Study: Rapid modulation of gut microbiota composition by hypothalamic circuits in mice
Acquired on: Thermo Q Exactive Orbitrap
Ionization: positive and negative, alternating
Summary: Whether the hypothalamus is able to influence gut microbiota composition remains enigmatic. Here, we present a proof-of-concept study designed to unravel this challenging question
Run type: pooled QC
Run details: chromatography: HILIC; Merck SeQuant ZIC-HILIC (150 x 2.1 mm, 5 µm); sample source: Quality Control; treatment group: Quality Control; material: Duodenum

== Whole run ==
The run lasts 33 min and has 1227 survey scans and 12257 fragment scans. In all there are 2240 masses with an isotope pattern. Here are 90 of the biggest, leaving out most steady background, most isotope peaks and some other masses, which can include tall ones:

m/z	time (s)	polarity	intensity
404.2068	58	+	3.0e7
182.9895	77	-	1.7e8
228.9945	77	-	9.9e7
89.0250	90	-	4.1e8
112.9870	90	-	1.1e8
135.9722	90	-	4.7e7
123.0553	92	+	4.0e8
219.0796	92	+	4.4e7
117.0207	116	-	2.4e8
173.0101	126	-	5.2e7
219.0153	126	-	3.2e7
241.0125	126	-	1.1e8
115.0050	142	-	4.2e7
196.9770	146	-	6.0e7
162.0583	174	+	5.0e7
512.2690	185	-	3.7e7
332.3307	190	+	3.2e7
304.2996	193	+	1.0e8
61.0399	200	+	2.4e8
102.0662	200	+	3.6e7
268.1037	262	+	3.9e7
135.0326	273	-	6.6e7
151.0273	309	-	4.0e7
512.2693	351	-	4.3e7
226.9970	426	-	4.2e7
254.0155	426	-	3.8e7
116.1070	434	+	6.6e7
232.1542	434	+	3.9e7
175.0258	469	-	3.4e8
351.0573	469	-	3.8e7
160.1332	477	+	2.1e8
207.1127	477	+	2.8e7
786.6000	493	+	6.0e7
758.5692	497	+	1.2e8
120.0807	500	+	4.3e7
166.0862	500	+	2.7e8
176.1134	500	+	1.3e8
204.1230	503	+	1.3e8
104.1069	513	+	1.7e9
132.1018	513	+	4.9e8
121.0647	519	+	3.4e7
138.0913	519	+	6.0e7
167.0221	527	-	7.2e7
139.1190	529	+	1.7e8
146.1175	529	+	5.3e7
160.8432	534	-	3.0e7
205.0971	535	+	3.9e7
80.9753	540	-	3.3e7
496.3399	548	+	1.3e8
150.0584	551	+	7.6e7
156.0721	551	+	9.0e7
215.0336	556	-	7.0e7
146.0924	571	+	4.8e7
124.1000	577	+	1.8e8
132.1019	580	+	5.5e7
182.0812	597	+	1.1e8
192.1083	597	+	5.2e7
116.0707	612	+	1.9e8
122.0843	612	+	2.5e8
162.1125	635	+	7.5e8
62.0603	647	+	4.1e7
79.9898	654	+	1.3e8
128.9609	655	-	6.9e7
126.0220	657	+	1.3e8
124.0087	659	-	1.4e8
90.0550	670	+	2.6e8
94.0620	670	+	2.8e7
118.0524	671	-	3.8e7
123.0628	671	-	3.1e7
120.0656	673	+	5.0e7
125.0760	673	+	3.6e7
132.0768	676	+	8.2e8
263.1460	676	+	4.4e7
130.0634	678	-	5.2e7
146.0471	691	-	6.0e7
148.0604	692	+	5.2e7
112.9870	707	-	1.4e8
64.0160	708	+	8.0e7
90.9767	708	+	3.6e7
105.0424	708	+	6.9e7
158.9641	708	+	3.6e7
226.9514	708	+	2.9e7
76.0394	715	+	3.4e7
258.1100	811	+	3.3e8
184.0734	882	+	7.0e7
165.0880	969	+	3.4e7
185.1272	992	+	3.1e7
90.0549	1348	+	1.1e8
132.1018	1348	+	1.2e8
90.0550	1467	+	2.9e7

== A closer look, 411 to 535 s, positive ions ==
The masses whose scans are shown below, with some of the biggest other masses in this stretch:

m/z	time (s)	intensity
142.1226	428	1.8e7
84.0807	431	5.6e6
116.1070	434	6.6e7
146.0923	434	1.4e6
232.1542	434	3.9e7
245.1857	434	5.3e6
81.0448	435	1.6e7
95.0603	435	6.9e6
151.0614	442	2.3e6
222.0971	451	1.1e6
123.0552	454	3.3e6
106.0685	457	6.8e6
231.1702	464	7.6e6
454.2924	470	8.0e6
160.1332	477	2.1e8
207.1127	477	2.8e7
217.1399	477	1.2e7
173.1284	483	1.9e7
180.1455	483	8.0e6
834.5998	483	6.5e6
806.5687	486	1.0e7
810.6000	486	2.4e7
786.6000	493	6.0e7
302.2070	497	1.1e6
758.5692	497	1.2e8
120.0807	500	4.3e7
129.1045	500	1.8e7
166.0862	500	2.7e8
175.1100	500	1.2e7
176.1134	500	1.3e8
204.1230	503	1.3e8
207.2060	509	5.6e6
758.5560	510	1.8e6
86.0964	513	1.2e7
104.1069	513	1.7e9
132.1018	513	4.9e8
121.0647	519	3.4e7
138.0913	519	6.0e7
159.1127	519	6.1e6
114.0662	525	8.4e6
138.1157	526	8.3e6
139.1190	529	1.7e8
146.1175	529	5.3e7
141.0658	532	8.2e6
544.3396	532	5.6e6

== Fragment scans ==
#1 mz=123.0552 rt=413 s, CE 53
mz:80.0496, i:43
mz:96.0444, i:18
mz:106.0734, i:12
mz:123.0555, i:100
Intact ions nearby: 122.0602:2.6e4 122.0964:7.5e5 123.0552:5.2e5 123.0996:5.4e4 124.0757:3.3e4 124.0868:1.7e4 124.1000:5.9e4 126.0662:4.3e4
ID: Likely formula C6H6N2O ([M+H]+, ion C6H7N2O+).
Fragment ions:
- 80.0496 C5H6N+ loss of HNCO
- 96.0444 C5H6NO+ loss of HCN
- 123.0555 C6H7N2O+ precursor
Ranked candidates for C6H6N2O [M+H]+:
- Nicotinamide, NC(=O)c1cccnc1 0.48
- Isonicotinamide, NC(=O)c1ccncc1 0.19
- other 0.33

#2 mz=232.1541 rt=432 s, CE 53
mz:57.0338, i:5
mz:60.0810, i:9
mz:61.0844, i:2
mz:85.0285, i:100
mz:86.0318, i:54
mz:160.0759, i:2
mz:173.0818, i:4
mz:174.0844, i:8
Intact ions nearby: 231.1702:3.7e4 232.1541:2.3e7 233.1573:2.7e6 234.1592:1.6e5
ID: Lipid CAR 4:0 (C11H21NO4, [M+H]+), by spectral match. (acylcarnitine).
Fragment ions:
- 60.0810 C3H10N+ loss of C8H12O4
- 85.0285 C4H5O2+ loss of C7H17NO2
- 173.0818 C8H13O4+ loss of C3H9N

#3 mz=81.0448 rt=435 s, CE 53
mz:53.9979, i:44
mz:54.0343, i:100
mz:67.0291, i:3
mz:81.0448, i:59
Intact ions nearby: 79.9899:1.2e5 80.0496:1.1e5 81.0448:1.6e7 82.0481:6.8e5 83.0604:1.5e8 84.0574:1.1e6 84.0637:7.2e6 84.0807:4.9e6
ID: Likely formula C4H4N2 ([M+H]+, ion C4H5N2+).
Fragment ions:
- 54.0343 C3H4N+ loss of HCN
- 81.0448 C4H5N2+ precursor

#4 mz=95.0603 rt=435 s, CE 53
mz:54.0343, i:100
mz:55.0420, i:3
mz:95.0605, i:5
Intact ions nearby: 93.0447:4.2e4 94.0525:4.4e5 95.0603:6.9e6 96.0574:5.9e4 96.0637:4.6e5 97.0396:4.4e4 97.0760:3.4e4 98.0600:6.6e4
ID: The ion is C5H7N2+.
Fragment ions:
- 54.0343 C3H4N+ loss of C2H3N
- 95.0605 C5H7N2+ precursor

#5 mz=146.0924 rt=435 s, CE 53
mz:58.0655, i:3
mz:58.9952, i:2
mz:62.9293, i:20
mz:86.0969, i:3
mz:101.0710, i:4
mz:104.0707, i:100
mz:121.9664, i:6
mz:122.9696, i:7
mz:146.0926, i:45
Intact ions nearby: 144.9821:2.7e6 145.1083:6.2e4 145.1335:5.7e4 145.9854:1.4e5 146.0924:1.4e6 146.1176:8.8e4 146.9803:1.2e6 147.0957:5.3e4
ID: Likely formula C5H11N3O2 ([M+H]+, ion C5H12N3O2+). Likely class: Carboxylic acids and derivatives.
Fragment ions:
- 101.0710 C4H9N2O+ loss of CH3NO
- 104.0707 C4H10NO2+ loss of CH2N2
- 146.0926 C5H12N3O2+ precursor
Ranked candidates for C5H11N3O2 [M+H]+:
- Creatine methyl ester, COC(=O)CN(C)C(=N)N 0.13
- other 0.87

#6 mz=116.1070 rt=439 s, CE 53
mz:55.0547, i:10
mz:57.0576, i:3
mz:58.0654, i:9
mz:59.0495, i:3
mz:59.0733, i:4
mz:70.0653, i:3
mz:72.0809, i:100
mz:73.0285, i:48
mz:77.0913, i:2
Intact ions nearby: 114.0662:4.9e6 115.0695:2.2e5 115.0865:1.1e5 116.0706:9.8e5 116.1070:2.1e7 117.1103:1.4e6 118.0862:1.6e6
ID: The ion is C6H14NO+.
Fragment ions:
- 55.0547 C4H7+ loss of C2H7NO
- 58.0654 C3H8N+ loss of C3H6O
- 72.0809 C4H10N+ loss of C2H4O

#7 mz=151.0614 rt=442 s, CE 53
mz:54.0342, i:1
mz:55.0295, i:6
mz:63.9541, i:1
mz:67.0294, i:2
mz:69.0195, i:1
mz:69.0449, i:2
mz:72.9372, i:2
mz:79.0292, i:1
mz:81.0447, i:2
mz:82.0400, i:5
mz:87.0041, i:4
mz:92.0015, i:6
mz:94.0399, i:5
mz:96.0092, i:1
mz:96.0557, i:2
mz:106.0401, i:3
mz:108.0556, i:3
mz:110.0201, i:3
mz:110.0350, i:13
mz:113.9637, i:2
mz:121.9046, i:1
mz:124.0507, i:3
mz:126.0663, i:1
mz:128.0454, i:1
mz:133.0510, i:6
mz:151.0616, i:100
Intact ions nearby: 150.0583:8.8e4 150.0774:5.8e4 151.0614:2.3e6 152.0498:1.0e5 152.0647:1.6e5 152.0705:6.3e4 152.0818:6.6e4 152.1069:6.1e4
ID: The ion is C6H7N4O+. Likely class: Imidazopyrimidines.
Fragment ions:
- 54.0342 C3H4N+ loss of C3H3N3O
- 55.0295 C2H3N2+ loss of C4H4N2O
- 67.0294 C3H3N2+ loss of C3H4N2O
- 69.0449 C3H5N2+ loss of C3H2N2O
- 79.0292 C4H3N2+ loss of C2H4N2O
- 81.0447 C4H5N2+ loss of C2H2N2O
- 82.0400 C3H4N3+ loss of C3H3NO
- 92.0015 C4N2O+•
- 94.0399 C4H4N3+ loss of C2H3NO
- 96.0557 C4H6N3+ loss of C2HNO
- 106.0401 C5H4N3+ loss of CH3NO
- 108.0556 C5H6N3+ loss of HNCO
- 110.0350 C4H4N3O+ loss of C2H3N
- 124.0507 C5H6N3O+ loss of HCN
- 133.0510 C6H5N4+ loss of H2O
- 151.0616 C6H7N4O+ precursor

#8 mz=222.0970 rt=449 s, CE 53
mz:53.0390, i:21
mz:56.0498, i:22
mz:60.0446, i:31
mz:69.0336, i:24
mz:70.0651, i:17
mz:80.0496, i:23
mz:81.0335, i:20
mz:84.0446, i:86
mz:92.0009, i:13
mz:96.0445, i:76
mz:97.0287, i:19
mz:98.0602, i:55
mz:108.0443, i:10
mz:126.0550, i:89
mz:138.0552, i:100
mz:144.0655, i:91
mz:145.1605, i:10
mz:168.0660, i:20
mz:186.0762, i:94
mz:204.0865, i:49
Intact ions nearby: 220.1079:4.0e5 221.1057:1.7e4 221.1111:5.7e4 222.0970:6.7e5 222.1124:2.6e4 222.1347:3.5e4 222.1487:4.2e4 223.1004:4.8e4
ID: [M+H]+ of N-acetylglucosamine (C8H15NO6); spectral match. CC(=O)NC1C(O)OC(CO)C(O)C1O Alternative with the same formula: N-Acetyl-D-Mannosamine (CC(=O)NC(C=O)C(O)C(O)C(O)CO). (Organooxygen compounds).
Fragment ions:
- 60.0446 C2H6NO+ loss of C6H10O5
- 69.0336 C4H5O+ loss of C4H11NO5
- 70.0651 C4H8N+ loss of C4H8O6
- 80.0496 C5H6N+
- 81.0335 C5H5O+
- 84.0446 C4H6NO+ loss of C4H10O5
- 96.0445 C5H6NO+
- 97.0287 C5H5O2+
- 98.0602 C5H8NO+ loss of C3H8O5
- 108.0443 C6H6NO+
- 126.0550 C6H8NO2+
- 138.0552 C7H8NO2+
- 144.0655 C6H10NO3+ loss of C2H6O3
- 168.0660 C8H10NO3+ loss of 3 H2O
- 186.0762 C8H12NO4+ loss of 2 H2O
- 204.0865 C8H14NO5+ loss of H2O

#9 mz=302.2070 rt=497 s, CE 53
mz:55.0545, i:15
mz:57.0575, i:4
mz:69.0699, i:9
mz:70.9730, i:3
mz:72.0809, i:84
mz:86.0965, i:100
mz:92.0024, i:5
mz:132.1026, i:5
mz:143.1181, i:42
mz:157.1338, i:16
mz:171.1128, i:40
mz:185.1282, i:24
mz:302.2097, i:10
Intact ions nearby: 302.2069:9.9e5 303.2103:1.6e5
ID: Likely formula C14H27N3O4 ([M+H]+, ion C14H28N3O4+).
Fragment ions:
- 55.0545 C4H7+
- 69.0699 C5H9+
- 72.0809 C4H10N+
- 86.0965 C5H12N+
- 132.1026 C6H14NO2+ loss of C8H14N2O2
- 143.1181 C7H15N2O+ loss of C7H13NO3
- 157.1338 C8H17N2O+ loss of C6H11NO3
- 171.1128 C8H15N2O2+ loss of C6H13NO2
- 185.1282 C9H17N2O2+ loss of C5H11NO2
- 302.2097 C14H28N3O4+ precursor
Ranked candidates for C14H27N3O4 [M+H]+:
- Ala-Val-Ile, CCC(C)C(NC(=O)C(NC(=O)C(C)N)C(C)C)C(=O)O 0.17
- Ala-Val-Leu, CC(C)CC(NC(=O)C(NC(=O)C(C)N)C(C)C)C(=O)O 0.12
- other 0.71

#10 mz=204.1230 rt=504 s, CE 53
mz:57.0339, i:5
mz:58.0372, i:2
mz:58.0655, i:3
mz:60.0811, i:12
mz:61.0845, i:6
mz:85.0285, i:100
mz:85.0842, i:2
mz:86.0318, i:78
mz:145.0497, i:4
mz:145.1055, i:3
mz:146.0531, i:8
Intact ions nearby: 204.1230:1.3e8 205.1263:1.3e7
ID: The ion is C9H18NO4+. Likely class: Fatty Acyls.
Fragment ions:
- 57.0339 C3H5O+ loss of C6H13NO3
- 60.0811 C3H10N+ loss of C6H8O4
- 85.0285 C4H5O2+ loss of C5H13NO2
- 145.0497 C6H9O4+ loss of C3H9N

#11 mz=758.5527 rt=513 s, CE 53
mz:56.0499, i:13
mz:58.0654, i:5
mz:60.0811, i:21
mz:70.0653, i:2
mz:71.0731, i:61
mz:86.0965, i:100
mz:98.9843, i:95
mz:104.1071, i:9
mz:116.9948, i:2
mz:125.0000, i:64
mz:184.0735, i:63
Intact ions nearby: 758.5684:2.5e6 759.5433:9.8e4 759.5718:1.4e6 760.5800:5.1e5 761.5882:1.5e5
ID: Formula candidates: C43H77NNaO8+, score 0.18. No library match.

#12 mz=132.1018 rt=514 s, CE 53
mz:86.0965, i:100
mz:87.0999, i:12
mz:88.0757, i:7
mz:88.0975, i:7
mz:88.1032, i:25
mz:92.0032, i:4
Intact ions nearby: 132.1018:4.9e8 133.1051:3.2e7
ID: Tentatively Isoleucine, CCC(C)C(N)C(=O)O or a related isomer (C6H13NO2, [M+H]+). Likely class: Carboxylic acids and derivatives.
Fragment ions:
- 86.0965 C5H12N+ loss of CH2O2
- 88.0757 C4H10NO+ loss of C2H4O

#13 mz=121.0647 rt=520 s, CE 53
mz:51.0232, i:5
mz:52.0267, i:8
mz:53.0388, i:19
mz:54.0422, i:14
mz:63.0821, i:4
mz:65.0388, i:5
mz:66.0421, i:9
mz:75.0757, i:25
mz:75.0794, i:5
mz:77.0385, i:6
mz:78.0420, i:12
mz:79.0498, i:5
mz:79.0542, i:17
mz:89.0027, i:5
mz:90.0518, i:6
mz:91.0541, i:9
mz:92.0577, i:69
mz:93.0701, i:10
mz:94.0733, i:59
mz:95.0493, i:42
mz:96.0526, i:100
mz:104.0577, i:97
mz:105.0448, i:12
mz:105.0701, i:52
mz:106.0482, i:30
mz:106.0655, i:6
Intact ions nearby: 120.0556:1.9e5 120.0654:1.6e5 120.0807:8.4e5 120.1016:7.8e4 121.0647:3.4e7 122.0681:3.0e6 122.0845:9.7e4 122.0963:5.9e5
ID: The ion is C8H9O+. Much of the strong signal is not assigned to this ion.

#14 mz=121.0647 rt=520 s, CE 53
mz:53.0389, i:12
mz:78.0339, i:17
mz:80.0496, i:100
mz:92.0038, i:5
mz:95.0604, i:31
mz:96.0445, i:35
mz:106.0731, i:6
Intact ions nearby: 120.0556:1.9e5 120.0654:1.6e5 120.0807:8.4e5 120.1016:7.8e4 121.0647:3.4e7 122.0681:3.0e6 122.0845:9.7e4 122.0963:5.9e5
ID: The ion is C8H9O+. A better scan would help confirm this. Much of the strong signal is not assigned to this ion.

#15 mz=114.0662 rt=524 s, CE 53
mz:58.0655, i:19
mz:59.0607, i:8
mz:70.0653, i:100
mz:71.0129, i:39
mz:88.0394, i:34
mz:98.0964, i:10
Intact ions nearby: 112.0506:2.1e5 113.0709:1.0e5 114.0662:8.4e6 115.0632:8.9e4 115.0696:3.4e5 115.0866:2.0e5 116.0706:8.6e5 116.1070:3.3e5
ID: Likely formula C4H7N3O ([M+H]+, ion C4H8N3O+).

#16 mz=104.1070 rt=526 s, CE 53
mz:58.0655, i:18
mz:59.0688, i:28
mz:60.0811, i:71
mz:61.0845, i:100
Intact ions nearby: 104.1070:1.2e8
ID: Best structure, with high confidence: Choline, C[N+](C)(C)CCO (C5H14NO, [M]+). Much of the strong signal is not assigned to this ion.

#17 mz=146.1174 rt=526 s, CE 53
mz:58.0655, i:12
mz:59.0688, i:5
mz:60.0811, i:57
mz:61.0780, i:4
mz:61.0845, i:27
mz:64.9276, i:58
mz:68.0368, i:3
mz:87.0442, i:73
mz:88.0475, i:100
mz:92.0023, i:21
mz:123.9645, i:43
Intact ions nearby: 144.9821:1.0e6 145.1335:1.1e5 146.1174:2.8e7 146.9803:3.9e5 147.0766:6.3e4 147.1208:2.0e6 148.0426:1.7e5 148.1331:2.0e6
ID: The ion is C7H16NO2+. Much of the strong signal is not assigned to this ion.

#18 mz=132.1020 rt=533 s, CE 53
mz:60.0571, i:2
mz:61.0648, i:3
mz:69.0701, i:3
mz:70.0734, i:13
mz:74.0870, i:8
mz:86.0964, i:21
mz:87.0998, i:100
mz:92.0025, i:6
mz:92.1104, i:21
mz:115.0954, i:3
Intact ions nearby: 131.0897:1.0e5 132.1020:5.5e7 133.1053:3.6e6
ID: Likely formula C6H13NO2 ([M+H]+, ion C6H14NO2+). Much of the strong signal is not assigned to this ion.

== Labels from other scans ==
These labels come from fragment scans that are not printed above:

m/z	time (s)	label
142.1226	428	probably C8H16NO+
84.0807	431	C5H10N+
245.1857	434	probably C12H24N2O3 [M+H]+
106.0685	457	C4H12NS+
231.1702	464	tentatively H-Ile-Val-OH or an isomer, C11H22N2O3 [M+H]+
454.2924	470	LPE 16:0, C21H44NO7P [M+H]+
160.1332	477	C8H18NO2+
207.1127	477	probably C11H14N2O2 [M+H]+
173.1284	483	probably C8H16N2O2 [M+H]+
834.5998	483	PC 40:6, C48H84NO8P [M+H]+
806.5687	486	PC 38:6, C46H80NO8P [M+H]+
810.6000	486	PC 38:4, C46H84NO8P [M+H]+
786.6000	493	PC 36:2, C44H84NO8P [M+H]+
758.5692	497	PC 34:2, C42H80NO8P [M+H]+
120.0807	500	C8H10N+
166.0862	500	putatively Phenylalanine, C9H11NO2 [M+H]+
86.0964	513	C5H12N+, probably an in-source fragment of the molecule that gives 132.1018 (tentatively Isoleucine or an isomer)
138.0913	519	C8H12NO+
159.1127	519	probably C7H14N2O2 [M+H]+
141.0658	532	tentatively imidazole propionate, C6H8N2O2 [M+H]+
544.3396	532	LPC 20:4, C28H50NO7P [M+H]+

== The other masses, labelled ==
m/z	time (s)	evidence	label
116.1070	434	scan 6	C6H14NO+
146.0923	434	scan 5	probably C5H11N3O2 [M+H]+
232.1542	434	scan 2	putatively CAR 4:0, C11H21NO4 [M+H]+
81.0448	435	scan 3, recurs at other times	probably C4H4N2 [M+H]+ (perhaps background, or a peak's tail)
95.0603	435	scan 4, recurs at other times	C5H7N2+ (perhaps background, or a peak's tail)
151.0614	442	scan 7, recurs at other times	C6H7N4O+ (perhaps background, or a peak's tail)
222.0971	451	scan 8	putatively N-acetylglucosamine or an isomer, C8H15NO6 [M+H]+
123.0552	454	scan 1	probably C6H6N2O [M+H]+
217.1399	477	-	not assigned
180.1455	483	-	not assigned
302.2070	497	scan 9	probably C14H27N3O4 [M+H]+
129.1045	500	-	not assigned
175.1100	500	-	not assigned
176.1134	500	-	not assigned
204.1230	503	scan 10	C9H18NO4+
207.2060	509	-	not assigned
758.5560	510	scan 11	not assigned
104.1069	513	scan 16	likely Choline, C5H14NO [M]+ (the spectrum may be mixed)
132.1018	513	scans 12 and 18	tentatively Isoleucine or an isomer, C6H13NO2 [M+H]+
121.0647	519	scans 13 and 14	probably C8H9O+ (the spectrum may be mixed)
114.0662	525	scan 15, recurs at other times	probably C4H7N3O [M+H]+ (perhaps background, or a peak's tail)
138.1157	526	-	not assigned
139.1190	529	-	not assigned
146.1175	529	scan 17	probably C7H16NO2+ (the spectrum may be mixed)

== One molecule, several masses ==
- At 513 s, 2 masses probably come from one molecule, tentatively Isoleucine or an isomer (C6H13NO2): 132.1018 [M+H]+ and 86.0964 fragment.